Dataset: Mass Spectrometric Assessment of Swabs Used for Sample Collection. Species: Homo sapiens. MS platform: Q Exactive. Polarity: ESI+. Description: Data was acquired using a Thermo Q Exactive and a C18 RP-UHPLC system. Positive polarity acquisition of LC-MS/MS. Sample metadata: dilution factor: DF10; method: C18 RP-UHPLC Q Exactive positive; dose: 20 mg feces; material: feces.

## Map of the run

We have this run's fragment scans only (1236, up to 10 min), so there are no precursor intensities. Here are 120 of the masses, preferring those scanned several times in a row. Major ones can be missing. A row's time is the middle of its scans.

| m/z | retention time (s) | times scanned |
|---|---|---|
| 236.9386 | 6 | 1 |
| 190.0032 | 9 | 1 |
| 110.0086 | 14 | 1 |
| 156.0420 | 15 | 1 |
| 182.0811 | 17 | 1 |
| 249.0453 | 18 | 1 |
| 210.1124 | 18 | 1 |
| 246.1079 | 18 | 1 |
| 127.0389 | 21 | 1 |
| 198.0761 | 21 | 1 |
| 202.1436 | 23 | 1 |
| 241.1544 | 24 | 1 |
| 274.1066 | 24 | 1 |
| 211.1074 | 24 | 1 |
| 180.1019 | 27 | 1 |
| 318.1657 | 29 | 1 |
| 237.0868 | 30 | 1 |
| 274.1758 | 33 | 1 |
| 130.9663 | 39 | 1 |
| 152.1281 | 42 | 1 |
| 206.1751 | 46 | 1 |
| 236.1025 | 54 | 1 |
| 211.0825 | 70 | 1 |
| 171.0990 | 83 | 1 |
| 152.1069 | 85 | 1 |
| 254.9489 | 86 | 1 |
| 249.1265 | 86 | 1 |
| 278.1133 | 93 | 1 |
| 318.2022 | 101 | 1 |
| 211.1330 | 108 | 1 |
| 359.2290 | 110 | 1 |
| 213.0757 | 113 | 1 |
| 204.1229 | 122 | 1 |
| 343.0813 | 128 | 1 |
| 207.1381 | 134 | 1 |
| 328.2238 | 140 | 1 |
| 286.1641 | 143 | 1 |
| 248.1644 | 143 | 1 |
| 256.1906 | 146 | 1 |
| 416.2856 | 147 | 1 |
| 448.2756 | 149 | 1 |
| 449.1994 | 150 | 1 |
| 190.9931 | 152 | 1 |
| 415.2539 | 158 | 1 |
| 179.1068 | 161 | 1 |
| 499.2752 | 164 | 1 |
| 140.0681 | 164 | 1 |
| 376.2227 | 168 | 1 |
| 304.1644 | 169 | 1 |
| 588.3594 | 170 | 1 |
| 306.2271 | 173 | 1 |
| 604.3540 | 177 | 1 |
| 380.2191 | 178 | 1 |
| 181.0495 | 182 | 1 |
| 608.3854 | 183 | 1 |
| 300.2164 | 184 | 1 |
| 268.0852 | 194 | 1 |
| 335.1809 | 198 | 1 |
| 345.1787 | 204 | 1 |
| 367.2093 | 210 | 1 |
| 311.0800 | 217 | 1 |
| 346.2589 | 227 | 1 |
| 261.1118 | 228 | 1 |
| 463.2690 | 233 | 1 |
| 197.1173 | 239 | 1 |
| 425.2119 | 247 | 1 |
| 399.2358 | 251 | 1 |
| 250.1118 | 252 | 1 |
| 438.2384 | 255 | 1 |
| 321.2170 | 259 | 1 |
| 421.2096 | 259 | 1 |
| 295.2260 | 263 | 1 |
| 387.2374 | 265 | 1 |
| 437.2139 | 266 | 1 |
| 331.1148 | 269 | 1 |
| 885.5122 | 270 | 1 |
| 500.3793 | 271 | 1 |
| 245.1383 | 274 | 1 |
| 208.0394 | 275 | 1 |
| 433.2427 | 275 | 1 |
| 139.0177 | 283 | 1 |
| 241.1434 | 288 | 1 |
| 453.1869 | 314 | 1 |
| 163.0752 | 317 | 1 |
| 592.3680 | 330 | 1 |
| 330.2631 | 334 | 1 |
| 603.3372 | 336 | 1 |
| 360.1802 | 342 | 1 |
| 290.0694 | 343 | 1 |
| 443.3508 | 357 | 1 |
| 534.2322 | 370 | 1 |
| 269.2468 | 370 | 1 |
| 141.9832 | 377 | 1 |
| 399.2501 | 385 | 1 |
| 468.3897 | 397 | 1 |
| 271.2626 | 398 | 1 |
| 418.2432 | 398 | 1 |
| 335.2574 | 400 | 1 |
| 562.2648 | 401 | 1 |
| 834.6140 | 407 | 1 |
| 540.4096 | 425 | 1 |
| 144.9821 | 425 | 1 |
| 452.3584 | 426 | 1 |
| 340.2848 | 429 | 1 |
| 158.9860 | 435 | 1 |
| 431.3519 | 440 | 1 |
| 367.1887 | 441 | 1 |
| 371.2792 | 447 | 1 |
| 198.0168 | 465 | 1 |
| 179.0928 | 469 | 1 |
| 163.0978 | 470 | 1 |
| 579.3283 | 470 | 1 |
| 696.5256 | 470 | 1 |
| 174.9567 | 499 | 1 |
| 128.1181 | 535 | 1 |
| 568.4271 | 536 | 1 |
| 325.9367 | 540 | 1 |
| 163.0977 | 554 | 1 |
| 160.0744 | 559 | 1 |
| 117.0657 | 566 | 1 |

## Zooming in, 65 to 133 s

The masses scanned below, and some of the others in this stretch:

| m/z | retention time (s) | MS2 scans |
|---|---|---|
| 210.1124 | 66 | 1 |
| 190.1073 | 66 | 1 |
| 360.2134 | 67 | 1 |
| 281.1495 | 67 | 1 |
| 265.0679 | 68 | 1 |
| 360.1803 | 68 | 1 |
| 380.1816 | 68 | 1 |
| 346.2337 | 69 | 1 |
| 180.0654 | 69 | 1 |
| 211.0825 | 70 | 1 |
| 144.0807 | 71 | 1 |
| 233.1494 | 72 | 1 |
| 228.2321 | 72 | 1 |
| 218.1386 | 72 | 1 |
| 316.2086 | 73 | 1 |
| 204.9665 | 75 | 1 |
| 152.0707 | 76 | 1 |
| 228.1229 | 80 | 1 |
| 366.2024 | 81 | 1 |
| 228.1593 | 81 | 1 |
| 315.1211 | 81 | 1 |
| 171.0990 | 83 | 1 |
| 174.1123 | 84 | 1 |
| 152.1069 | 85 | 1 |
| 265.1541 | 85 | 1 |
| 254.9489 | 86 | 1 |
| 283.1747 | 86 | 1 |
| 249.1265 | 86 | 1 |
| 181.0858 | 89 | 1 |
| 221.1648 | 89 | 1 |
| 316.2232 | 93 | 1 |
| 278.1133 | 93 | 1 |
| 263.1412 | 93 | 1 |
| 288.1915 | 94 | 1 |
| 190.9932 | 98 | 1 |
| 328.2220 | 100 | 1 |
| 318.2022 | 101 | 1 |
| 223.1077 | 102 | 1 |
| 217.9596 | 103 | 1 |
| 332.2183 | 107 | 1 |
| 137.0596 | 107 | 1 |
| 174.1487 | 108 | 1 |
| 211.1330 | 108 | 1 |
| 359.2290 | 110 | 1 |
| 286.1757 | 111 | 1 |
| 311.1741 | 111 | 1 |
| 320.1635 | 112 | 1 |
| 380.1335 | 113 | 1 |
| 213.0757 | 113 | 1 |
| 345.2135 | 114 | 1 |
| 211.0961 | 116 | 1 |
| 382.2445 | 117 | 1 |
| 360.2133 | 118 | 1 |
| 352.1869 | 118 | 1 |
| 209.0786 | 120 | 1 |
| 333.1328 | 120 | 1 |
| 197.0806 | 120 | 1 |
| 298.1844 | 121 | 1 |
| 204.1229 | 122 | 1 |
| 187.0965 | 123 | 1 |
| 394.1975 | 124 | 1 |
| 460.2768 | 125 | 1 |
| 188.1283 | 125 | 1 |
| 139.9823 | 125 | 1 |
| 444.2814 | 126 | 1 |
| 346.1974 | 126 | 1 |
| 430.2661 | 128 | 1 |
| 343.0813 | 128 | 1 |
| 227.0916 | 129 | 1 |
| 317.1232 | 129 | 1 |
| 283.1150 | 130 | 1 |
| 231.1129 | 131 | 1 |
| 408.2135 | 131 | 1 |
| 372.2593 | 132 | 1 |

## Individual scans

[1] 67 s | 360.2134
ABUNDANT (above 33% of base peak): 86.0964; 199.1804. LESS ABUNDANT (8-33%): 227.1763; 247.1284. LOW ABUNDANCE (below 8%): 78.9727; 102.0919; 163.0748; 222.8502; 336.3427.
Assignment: Likely formula C16H29N3O6 ([M+H]+, ion C16H30N3O6+).
Structure candidates for C16H29N3O6 [M+H]+, most likely first: Ile-Ile-Asp, CCC(C)C(N)C(=O)NC(C(=O)NC(CC(=O)O)C(=O)O)C(C)CC 0.11; Ile-Leu-Asp, CCC(C)C(N)C(=O)NC(CC(C)C)C(=O)NC(CC(=O)O)C(=O)O 0.09; Leu-Ile-Asp, CCC(C)C(NC(=O)C(N)CC(C)C)C(=O)NC(CC(=O)O)C(=O)O 0.08; Leu-Leu-Asp, CC(C)CC(N)C(=O)NC(CC(C)C)C(=O)NC(CC(=O)O)C(=O)O 0.06; not listed 0.66
Fragment ions: 86.0964 C5H12N+; 163.0748 C10H11O2+; 199.1804 C11H23N2O+; 227.1763 C12H23N2O2+; 247.1284 C10H19N2O5+

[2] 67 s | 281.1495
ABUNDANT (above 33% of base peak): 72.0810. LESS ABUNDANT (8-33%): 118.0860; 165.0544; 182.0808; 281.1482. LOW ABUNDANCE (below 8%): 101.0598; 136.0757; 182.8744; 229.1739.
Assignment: Likely Val-Tyr, CC(C)C(N)C(=O)NC(Cc1ccc(O)cc1)C(=O)O or a close isomer (C14H20N2O4, [M+H]+).
Fragment ions: 72.0810 C4H10N+; 101.0598 C5H9O2+; 118.0860 C5H12NO2+; 136.0757 C8H10NO+; 165.0544 C9H9O3+; 182.0808 C9H12NO3+; 281.1482 C14H21N2O4+ precursor

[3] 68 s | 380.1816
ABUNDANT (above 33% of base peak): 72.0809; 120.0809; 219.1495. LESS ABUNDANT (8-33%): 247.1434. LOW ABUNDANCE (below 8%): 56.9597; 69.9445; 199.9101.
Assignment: Tentatively Val-Phe-Asp, CC(C)C(N)C(=O)NC(Cc1ccccc1)C(=O)NC(CC(=O)O)C(=O)O or a related isomer (C18H25N3O6, [M+H]+). Class: Polypeptides.
Fragment ions: 72.0809 C4H10N+; 120.0809 C8H10N+; 219.1495 C13H19N2O+; 247.1434 C14H19N2O2+

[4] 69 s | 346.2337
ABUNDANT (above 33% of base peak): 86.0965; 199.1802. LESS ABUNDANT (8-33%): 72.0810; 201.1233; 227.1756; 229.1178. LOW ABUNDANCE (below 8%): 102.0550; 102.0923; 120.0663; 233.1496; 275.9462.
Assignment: Tentatively Leu-Thr-Ile, CCC(C)C(NC(=O)C(NC(=O)C(N)CC(C)C)C(C)O)C(=O)O or a related isomer (C16H31N3O5, [M+H]+).
Fragment ions: 72.0810 C4H10N+; 86.0965 C5H12N+; 199.1802 C11H23N2O+; 201.1233 C9H17N2O3+; 227.1756 C12H23N2O2+; 229.1178 C10H17N2O4+

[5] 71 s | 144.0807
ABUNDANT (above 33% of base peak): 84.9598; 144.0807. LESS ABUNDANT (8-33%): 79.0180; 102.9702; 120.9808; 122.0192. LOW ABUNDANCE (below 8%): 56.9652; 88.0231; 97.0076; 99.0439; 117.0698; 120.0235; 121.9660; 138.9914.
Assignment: Tentative composition C10H10N+. Much of the strong signal is not assigned to this ion.

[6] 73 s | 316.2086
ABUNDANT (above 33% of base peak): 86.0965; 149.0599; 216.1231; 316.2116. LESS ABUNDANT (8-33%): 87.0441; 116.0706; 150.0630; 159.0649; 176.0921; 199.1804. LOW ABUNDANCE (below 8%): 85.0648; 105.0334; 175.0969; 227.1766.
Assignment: By mass alone: 116.0706 C5H10NO2+, 87.0441 C4H7O2+, 86.0965 C5H12N+. Commonly read as 86.0965 (leucine or isoleucine immonium), though other structures fit. No formula scored well. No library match.

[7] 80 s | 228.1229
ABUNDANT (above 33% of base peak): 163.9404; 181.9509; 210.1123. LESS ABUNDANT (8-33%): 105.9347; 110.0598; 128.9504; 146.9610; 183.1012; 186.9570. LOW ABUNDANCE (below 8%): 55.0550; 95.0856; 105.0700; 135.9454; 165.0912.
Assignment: Likely formula C11H17NO4 ([M+H]+, ion C11H18NO4+).

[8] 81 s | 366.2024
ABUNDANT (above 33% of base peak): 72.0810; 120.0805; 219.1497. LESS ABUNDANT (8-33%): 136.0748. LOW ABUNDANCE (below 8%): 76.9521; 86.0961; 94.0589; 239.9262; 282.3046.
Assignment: Likely formula C18H27N3O5 ([M+H]+, ion C18H28N3O5+). Class: Polypeptides.
Fragment ions: 72.0810 C4H10N+; 86.0961 C5H12N+; 120.0805 C8H10N+; 136.0748 C8H10NO+; 219.1497 C13H19N2O+

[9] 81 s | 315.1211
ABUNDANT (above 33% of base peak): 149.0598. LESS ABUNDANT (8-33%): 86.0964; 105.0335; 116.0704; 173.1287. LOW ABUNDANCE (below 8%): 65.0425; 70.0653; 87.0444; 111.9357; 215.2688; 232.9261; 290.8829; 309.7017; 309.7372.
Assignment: By mass alone: 116.0704 C5H10NO2+, 86.0964 C5H12N+. No formula scored well. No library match.

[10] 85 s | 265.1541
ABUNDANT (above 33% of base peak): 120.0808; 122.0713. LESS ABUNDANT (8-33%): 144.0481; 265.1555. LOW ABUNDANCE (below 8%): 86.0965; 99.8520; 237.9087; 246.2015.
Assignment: Tentative composition C14H21N2O3+. The call may need more than this one scan.
Structure candidates for C14H20N2O3 [M+H]+, most likely first: Valylphenylalanine, CC(C)C(N)C(=O)NC(Cc1ccccc1)C(=O)O 0.15; not listed 0.85
Fragment ions: 86.0965 C5H12N+; 120.0808 C8H10N+; 265.1555 C14H21N2O3+ precursor

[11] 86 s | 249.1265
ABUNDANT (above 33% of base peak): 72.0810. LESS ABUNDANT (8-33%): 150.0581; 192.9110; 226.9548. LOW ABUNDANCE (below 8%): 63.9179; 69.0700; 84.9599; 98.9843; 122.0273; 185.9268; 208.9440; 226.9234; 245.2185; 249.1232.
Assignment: Tentatively CSCCC(NC(=O)C(N)C(C)C)C(=O)O or a related isomer (C10H20N2O3S, [M+H]+).
Structure candidates for C10H20N2O3S [M+H]+, most likely first: CSCCC(NC(=O)C(N)C(C)C)C(=O)O 0.47; not listed 0.53
Fragment ions: 72.0810 C4H10N+; 122.0273 C3H8NO2S+; 150.0581 C5H12NO2S+

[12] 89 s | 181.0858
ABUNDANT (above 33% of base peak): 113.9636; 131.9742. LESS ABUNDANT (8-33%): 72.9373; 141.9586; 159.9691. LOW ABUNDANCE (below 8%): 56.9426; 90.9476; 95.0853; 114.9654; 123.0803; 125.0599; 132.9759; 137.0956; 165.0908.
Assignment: Tentative composition C10H13O3+. Possibly formed in the source. Much of the strong signal is not assigned to this ion.

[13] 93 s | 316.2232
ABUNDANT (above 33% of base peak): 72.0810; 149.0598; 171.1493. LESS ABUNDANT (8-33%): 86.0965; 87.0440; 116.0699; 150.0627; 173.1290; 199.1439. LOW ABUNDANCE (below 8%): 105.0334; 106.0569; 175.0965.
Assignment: Tentatively CC(C)C(N)C(=O)NC(C(=O)NC(C(=O)O)C(C)C)C(C)C or a related isomer (C15H29N3O4, [M+H]+). Class: Polypeptides.
Fragment ions: 72.0810 C4H10N+; 86.0965 C5H12N+; 87.0440 C4H7O2+; 105.0334 C7H5O+; 116.0699 C5H10NO2+; 149.0598 C9H9O2+; 171.1493 C9H19N2O+; 173.1290 C8H17N2O2+; 175.0965 C8H15O4+; 199.1439 C10H19N2O2+

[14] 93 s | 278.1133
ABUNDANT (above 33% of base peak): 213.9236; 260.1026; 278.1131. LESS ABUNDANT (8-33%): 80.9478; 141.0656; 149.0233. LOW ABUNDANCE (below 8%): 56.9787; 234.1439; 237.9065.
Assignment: Ion formula C13H16N3O4+; adduct and structure open. This scan alone may not settle the call.
Fragment ions: 141.0656 C6H9N2O2+; 149.0233 C8H5O3+; 260.1026 C13H14N3O3+; 278.1131 C13H16N3O4+ precursor

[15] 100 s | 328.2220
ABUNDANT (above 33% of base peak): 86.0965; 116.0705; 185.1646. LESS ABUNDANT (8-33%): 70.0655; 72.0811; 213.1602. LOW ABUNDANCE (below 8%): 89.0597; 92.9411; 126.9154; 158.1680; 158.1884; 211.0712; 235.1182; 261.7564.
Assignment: Likely formula C16H29N3O4 ([M+H]+, ion C16H30N3O4+). Class: Carboxylic acids and derivatives.
Structure candidates for C16H29N3O4 [M+H]+, most likely first: Ile-Val-Pro, CCC(C)C(N)C(=O)NC(C(=O)N1CCCC1C(=O)O)C(C)C 0.10; Val-Ile-Pro, CCC(C)C(NC(=O)C(N)C(C)C)C(=O)N1CCCC1C(=O)O 0.08; Leu-Val-Pro, CC(C)CC(N)C(=O)NC(C(=O)N1CCCC1C(=O)O)C(C)C 0.06; Val-Leu-Pro, CC(C)CC(NC(=O)C(N)C(C)C)C(=O)N1CCCC1C(=O)O 0.04; not listed 0.72
Fragment ions: 70.0655 C4H8N+; 72.0811 C4H10N+; 86.0965 C5H12N+; 116.0705 C5H10NO2+; 185.1646 C10H21N2O+; 213.1602 C11H21N2O2+

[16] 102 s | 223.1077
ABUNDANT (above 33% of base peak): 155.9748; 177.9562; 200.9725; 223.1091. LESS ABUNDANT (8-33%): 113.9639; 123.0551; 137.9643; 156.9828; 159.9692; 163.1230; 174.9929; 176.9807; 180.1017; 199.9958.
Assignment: Likely formula C11H15N2O3 ([M]+, ion C11H15N2O3+). Much of the strong signal is not assigned to this ion.

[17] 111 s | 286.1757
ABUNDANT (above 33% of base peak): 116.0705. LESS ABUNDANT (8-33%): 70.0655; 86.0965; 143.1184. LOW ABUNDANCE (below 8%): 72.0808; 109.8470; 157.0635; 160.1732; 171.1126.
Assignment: Tentatively Ala-Val-Pro, CC(N)C(=O)NC(C(=O)N1CCCC1C(=O)O)C(C)C or a related isomer (C13H23N3O4, [M+H]+).
Fragment ions: 70.0655 C4H8N+; 86.0965 C5H12N+; 116.0705 C5H10NO2+; 143.1184 C7H15N2O+; 171.1126 C8H15N2O2+

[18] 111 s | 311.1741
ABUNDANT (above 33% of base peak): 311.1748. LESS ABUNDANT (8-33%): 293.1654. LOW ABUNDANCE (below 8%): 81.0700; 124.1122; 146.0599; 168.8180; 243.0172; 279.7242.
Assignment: Tentative composition C19H23N2O2+.
Fragment ions: 81.0700 C6H9+; 124.1122 C8H14N+; 146.0599 C9H8NO+; 293.1654 C19H21N2O+; 311.1748 C19H23N2O2+ precursor

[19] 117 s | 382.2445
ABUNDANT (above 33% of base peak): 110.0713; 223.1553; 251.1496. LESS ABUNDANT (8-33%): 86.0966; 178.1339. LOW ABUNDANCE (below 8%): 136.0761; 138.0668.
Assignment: Likely formula C18H31N5O4 ([M+H]+, ion C18H32N5O4+).
Structure candidates for C18H31N5O4 [M+H]+, most likely first: CC(C)CC(NC(=O)C(CC(C)C)NC(=O)C(N)Cc1cnc[nH]1)C(=O)O 0.16; CCC(C)C(NC(=O)C(CC(C)C)NC(=O)C(N)Cc1cnc[nH]1)C(=O)O 0.08; CCC(C)C(NC(=O)C(NC(=O)C(N)Cc1cnc[nH]1)C(C)CC)C(=O)O 0.08; CCC(C)C(NC(=O)C(N)Cc1cnc[nH]1)C(=O)NC(CC(C)C)C(=O)O 0.06; not listed 0.62
Fragment ions: 86.0966 C5H12N+; 110.0713 C5H8N3+; 136.0761 C8H10NO+; 138.0668 C6H8N3O+; 178.1339 C10H16N3+; 223.1553 C11H19N4O+; 251.1496 C12H19N4O2+

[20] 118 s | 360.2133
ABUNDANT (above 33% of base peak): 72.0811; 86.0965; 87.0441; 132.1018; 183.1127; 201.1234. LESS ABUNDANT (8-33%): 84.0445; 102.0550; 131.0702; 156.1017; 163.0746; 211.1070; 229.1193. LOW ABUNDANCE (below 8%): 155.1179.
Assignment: Tentatively Glu-Val-Leu, CC(C)CC(NC(=O)C(NC(=O)C(N)CCC(=O)O)C(C)C)C(=O)O or a related isomer (C16H29N3O6, [M+H]+).
Structure candidates for C16H29N3O6 [M+H]+, most likely first: Glu-Val-Leu, CC(C)CC(NC(=O)C(NC(=O)C(N)CCC(=O)O)C(C)C)C(=O)O 0.36; Glu-Val-Ile, CCC(C)C(NC(=O)C(NC(=O)C(N)CCC(=O)O)C(C)C)C(=O)O 0.05; not listed 0.59
Fragment ions: 72.0811 C4H10N+; 84.0445 C4H6NO+; 86.0965 C5H12N+; 87.0441 C4H7O2+; 102.0550 C4H8NO2+; 131.0702 C6H11O3+; 132.1018 C6H14NO2+; 155.1179 C8H15N2O+; 156.1017 C8H14NO2+; 163.0746 C10H11O2+; 183.1127 C9H15N2O2+; 201.1234 C9H17N2O3+; 211.1070 C10H15N2O3+; 229.1193 C10H17N2O4+

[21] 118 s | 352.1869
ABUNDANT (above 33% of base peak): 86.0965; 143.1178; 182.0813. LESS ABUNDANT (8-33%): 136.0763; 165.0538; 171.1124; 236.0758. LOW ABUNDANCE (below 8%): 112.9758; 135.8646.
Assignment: Likely formula C17H25N3O5 ([M+H]+, ion C17H26N3O5+).
Structure candidates for C17H25N3O5 [M+H]+, most likely first: Gly-Leu-Tyr, CC(C)CC(NC(=O)CN)C(=O)NC(Cc1ccc(O)cc1)C(=O)O 0.20; Gly-Ile-Tyr, CCC(C)C(NC(=O)CN)C(=O)NC(Cc1ccc(O)cc1)C(=O)O 0.12; not listed 0.68
Fragment ions: 86.0965 C5H12N+; 136.0763 C8H10NO+; 143.1178 C7H15N2O+; 165.0538 C9H9O3+; 171.1124 C8H15N2O2+; 182.0813 C9H12NO3+

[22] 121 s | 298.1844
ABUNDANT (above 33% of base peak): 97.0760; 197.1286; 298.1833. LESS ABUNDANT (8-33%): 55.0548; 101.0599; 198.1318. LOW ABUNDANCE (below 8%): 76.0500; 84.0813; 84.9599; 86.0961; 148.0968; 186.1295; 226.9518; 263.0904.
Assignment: Tentative composition C15H25N2O4+. What was isolated is the M+1 isotope of that ion.

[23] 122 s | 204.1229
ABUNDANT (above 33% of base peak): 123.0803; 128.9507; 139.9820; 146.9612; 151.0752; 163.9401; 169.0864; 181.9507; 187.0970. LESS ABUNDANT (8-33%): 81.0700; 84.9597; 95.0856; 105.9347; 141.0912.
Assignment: Likely formula C9H14O4 ([M+NH4]+, ion C9H18NO4+).
Fragment ions: 81.0700 C6H9+; 95.0856 C7H11+; 123.0803 C8H11O+; 141.0912 C8H13O2+; 151.0752 C9H11O2+; 169.0864 C9H13O3+; 187.0970 C9H15O4+

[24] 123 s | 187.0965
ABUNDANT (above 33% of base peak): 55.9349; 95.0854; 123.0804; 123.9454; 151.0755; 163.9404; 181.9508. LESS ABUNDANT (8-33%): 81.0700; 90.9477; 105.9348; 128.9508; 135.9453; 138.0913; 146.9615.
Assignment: Appears at about the same time as scan 23, and the two masses fit one molecule, C9H14O4, as [M+NH4]+ there and [M+H]+ here. So this ion is probably C9H15O4+.

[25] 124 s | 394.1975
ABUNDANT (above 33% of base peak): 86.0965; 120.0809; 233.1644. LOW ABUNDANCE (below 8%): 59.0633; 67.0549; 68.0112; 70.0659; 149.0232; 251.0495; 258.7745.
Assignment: Likely formula C19H27N3O6 ([M+H]+, ion C19H28N3O6+).
Structure candidates for C19H27N3O6 [M+H]+, most likely first: Ile-Phe-Asp, CCC(C)C(N)C(=O)NC(Cc1ccccc1)C(=O)NC(CC(=O)O)C(=O)O 0.51; Leu-Phe-Asp, CC(C)CC(N)C(=O)NC(Cc1ccccc1)C(=O)NC(CC(=O)O)C(=O)O 0.09; not listed 0.40
Fragment ions: 70.0659 C4H8N+; 86.0965 C5H12N+; 120.0809 C8H10N+; 149.0232 C8H5O3+; 233.1644 C14H21N2O+

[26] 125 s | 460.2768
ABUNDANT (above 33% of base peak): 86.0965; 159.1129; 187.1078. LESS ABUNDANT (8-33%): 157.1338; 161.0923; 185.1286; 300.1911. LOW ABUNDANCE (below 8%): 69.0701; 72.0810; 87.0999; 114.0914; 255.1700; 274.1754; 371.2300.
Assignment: Likely formula C20H37N5O7 ([M+H]+, ion C20H38N5O7+).
Structure candidates for C20H37N5O7 [M+H]+, most likely first: CCC(C)C(NC(=O)C(NC(=O)C(N)CO)C(C)C)C(=O)NC(C)C(=O)NC(C)C(=O)O (in silico) 0.11; not listed 0.89
Fragment ions: 72.0810 C4H10N+; 86.0965 C5H12N+; 157.1338 C8H17N2O+; 159.1129 C7H15N2O2+; 161.0923 C6H13N2O3+; 185.1286 C9H17N2O2+; 187.1078 C8H15N2O3+; 274.1754 C12H24N3O4+; 300.1911 C14H26N3O4+

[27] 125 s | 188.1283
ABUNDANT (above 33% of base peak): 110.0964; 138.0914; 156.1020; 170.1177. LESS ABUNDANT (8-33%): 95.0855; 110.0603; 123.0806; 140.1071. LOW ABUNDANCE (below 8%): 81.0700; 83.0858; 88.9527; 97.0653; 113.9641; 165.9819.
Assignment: Likely formula C9H17NO3 ([M+H]+, ion C9H18NO3+).
Fragment ions: 83.0858 C6H11+; 95.0855 C7H11+; 110.0603 C6H8NO+; 110.0964 C7H12N+; 123.0806 C8H11O+; 138.0914 C8H12NO+; 140.1071 C8H14NO+; 156.1020 C8H14NO2+; 170.1177 C9H16NO2+

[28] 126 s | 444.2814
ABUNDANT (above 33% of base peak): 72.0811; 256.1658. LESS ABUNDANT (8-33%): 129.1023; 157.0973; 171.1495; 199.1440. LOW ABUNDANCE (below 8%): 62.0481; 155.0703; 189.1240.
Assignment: Likely formula C20H37N5O6 ([M+H]+, ion C20H38N5O6+).
Structure candidates for C20H37N5O6 [M+H]+, most likely first: CC(NC(=O)C(NC(=O)C(NC(=O)C(NC(=O)CN)C(C)C)C(C)C)C(C)C)C(=O)O (in silico) 0.12; CC(NC(=O)C(NC(=O)C(NC(=O)CN)C(C)C)C(C)C)C(=O)NC(C(=O)O)C(C)C (in silico) 0.03; not listed 0.85
Fragment ions: 72.0811 C4H10N+; 129.1023 C6H13N2O+; 155.0703 C8H11O3+; 157.0973 C7H13N2O2+; 171.1495 C9H19N2O+; 189.1240 C8H17N2O3+; 199.1440 C10H19N2O2+; 256.1658 C12H22N3O3+

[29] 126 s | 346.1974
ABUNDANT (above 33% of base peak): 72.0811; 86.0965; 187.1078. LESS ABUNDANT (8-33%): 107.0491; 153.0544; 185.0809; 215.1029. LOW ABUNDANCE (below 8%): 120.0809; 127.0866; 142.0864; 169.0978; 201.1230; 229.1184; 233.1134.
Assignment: Likely formula C15H27N3O6 ([M+H]+, ion C15H28N3O6+).
Structure candidates for C15H27N3O6 [M+H]+, most likely first: Val-Asp-Ile, CCC(C)C(NC(=O)C(CC(=O)O)NC(=O)C(N)C(C)C)C(=O)O 0.09; Val-Asp-Leu, CC(C)CC(NC(=O)C(CC(=O)O)NC(=O)C(N)C(C)C)C(=O)O 0.07; not listed 0.84
Fragment ions: 72.0811 C4H10N+; 86.0965 C5H12N+; 107.0491 C7H7O+; 127.0866 C6H11N2O+; 142.0864 C7H12NO2+; 153.0544 C8H9O3+; 169.0978 C8H13N2O2+; 185.0809 C9H13O4+; 187.1078 C8H15N2O3+; 201.1230 C9H17N2O3+; 215.1029 C9H15N2O4+; 229.1184 C10H17N2O4+; 233.1134 C9H17N2O5+

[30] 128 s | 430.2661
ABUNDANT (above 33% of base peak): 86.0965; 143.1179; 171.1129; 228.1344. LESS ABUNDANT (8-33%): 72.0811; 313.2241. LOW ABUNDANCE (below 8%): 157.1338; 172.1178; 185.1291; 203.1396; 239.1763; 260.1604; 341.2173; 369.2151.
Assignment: Likely formula C19H35N5O6 ([M+H]+, ion C19H36N5O6+).
Fragment ions: 72.0811 C4H10N+; 86.0965 C5H12N+; 143.1179 C7H15N2O+; 171.1129 C8H15N2O2+; 203.1396 C9H19N2O3+; 228.1344 C10H18N3O3+; 260.1604 C11H22N3O4+; 313.2241 C15H29N4O3+; 341.2173 C16H29N4O4+

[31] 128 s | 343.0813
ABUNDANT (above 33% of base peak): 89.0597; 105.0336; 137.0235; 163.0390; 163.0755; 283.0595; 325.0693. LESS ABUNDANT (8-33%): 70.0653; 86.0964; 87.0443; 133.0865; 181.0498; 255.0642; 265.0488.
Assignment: Precursor ion composition C18H15O7+; no structure assigned.
Fragment ions: 87.0443 C4H7O2+; 105.0336 C7H5O+; 137.0235 C7H5O3+; 163.0390 C9H7O3+; 163.0755 C10H11O2+; 181.0498 C9H9O4+; 255.0642 C15H11O4+; 265.0488 C16H9O4+; 283.0595 C16H11O5+; 325.0693 C18H13O6+

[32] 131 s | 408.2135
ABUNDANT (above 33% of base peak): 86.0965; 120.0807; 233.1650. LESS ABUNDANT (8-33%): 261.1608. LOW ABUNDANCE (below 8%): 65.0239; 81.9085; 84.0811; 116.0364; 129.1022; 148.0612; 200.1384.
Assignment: Likely formula C20H29N3O6 ([M+H]+, ion C20H30N3O6+).
Structure candidates for C20H29N3O6 [M+H]+, most likely first: Leu-Phe-Glu, CC(C)CC(N)C(=O)NC(Cc1ccccc1)C(=O)NC(CCC(=O)O)C(=O)O 0.28; Ile-Phe-Glu, CCC(C)C(N)C(=O)NC(Cc1ccccc1)C(=O)NC(CCC(=O)O)C(=O)O 0.17; not listed 0.55
Fragment ions: 65.0239 CH5O3+; 84.0811 C5H10N+; 86.0965 C5H12N+; 120.0807 C8H10N+; 129.1022 C6H13N2O+; 148.0612 C5H10NO4+; 200.1384 C9H18N3O2+; 233.1650 C14H21N2O+; 261.1608 C15H21N2O2+

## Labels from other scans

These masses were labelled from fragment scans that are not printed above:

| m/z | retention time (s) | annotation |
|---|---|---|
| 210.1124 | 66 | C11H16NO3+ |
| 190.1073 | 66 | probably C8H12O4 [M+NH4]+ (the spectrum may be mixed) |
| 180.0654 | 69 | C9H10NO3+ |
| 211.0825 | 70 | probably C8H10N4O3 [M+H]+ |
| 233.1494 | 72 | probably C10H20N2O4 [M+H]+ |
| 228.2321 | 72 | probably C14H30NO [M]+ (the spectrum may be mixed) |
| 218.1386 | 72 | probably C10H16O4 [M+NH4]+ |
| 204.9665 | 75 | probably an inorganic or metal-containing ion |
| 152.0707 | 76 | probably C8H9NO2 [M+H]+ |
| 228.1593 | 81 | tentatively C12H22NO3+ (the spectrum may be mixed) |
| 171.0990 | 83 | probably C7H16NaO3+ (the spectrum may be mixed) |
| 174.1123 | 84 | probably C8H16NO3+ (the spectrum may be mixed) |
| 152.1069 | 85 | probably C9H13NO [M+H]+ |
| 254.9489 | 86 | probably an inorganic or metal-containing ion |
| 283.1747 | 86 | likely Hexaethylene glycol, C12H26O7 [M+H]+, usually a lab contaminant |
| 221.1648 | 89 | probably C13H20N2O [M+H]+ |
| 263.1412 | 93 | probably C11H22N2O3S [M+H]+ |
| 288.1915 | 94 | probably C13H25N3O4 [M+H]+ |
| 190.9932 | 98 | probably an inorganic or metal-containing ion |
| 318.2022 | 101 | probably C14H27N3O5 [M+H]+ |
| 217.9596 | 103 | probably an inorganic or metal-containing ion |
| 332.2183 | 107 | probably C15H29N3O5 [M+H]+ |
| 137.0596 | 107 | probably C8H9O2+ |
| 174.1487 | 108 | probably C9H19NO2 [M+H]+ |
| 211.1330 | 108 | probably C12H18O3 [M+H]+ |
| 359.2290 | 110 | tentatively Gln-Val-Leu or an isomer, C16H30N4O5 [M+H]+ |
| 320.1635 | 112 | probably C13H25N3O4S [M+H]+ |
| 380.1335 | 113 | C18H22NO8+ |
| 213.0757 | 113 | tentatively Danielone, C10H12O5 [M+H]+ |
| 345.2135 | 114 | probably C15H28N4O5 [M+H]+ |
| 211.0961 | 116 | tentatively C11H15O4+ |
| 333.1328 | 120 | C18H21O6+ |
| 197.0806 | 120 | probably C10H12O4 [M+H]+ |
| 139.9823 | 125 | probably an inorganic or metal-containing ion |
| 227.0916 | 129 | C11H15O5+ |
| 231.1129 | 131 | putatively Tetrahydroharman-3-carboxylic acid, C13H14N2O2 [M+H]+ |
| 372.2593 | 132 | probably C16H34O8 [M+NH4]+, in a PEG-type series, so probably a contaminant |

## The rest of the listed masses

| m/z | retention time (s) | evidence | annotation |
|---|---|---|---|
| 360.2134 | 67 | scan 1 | probably C16H29N3O6 [M+H]+ |
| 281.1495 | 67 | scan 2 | likely Val-Tyr or an isomer, C14H20N2O4 [M+H]+ |
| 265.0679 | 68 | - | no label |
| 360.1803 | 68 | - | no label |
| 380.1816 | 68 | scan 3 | tentatively Val-Phe-Asp or an isomer, C18H25N3O6 [M+H]+ |
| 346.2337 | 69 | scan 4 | tentatively Leu-Thr-Ile or an isomer, C16H31N3O5 [M+H]+ |
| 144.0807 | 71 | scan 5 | tentatively C10H10N+ (the spectrum may be mixed) |
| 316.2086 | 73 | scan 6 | no label |
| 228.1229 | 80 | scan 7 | probably C11H17NO4 [M+H]+ |
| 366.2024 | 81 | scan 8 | probably C18H27N3O5 [M+H]+ |
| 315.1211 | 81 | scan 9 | no label |
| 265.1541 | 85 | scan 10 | tentatively C14H21N2O3+ |
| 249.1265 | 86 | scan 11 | tentatively CSCCC(NC(=O)C(N)C(C)C)C(=O)O or an isomer, C10H20N2O3S [M+H]+ |
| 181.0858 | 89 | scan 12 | tentatively C10H13O3+ (the spectrum may be mixed) |
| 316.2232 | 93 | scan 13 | tentatively CC(C)C(N)C(=O)NC(C(=O)NC(C(=O)O)C(C)C)C(C)C or an isomer, C15H29N3O4 [M+H]+ |
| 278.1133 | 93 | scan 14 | probably C13H16N3O4+ |
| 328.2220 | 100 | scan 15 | probably C16H29N3O4 [M+H]+ |
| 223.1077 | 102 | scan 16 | probably C11H15N2O3 [M]+ (the spectrum may be mixed) |
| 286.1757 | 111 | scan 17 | tentatively Ala-Val-Pro or an isomer, C13H23N3O4 [M+H]+ |
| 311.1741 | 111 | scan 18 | tentatively C19H23N2O2+ |
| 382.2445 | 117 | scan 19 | probably C18H31N5O4 [M+H]+ |
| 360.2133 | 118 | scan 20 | tentatively Glu-Val-Leu or an isomer, C16H29N3O6 [M+H]+ |
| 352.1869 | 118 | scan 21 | probably C17H25N3O5 [M+H]+ |
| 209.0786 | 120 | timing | probably [M+Na]+ of the molecule that gives 204.1229 (C9H14O4) |
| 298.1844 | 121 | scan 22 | perhaps an isotope peak of C15H25N2O4+ |
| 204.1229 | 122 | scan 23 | probably C9H14O4 [M+NH4]+ |
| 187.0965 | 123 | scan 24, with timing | probably [M+H]+ of the molecule that gives 204.1229 (C9H14O4) |
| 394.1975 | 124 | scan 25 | probably C19H27N3O6 [M+H]+ |
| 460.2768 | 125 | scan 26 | probably C20H37N5O7 [M+H]+ |
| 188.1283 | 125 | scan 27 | probably C9H17NO3 [M+H]+ |
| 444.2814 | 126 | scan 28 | probably C20H37N5O6 [M+H]+ |
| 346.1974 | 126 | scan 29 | probably C15H27N3O6 [M+H]+ |
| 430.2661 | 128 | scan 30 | probably C19H35N5O6 [M+H]+ |
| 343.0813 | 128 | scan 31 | C18H15O7+ |
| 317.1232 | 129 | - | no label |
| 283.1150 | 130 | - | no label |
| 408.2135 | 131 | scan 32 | probably C20H29N3O6 [M+H]+ |

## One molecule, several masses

- At 122 s, 3 masses probably come from one molecule, C9H14O4: 204.1229 [M+NH4]+, 187.0965 [M+H]+ and 209.0786 [M+Na]+.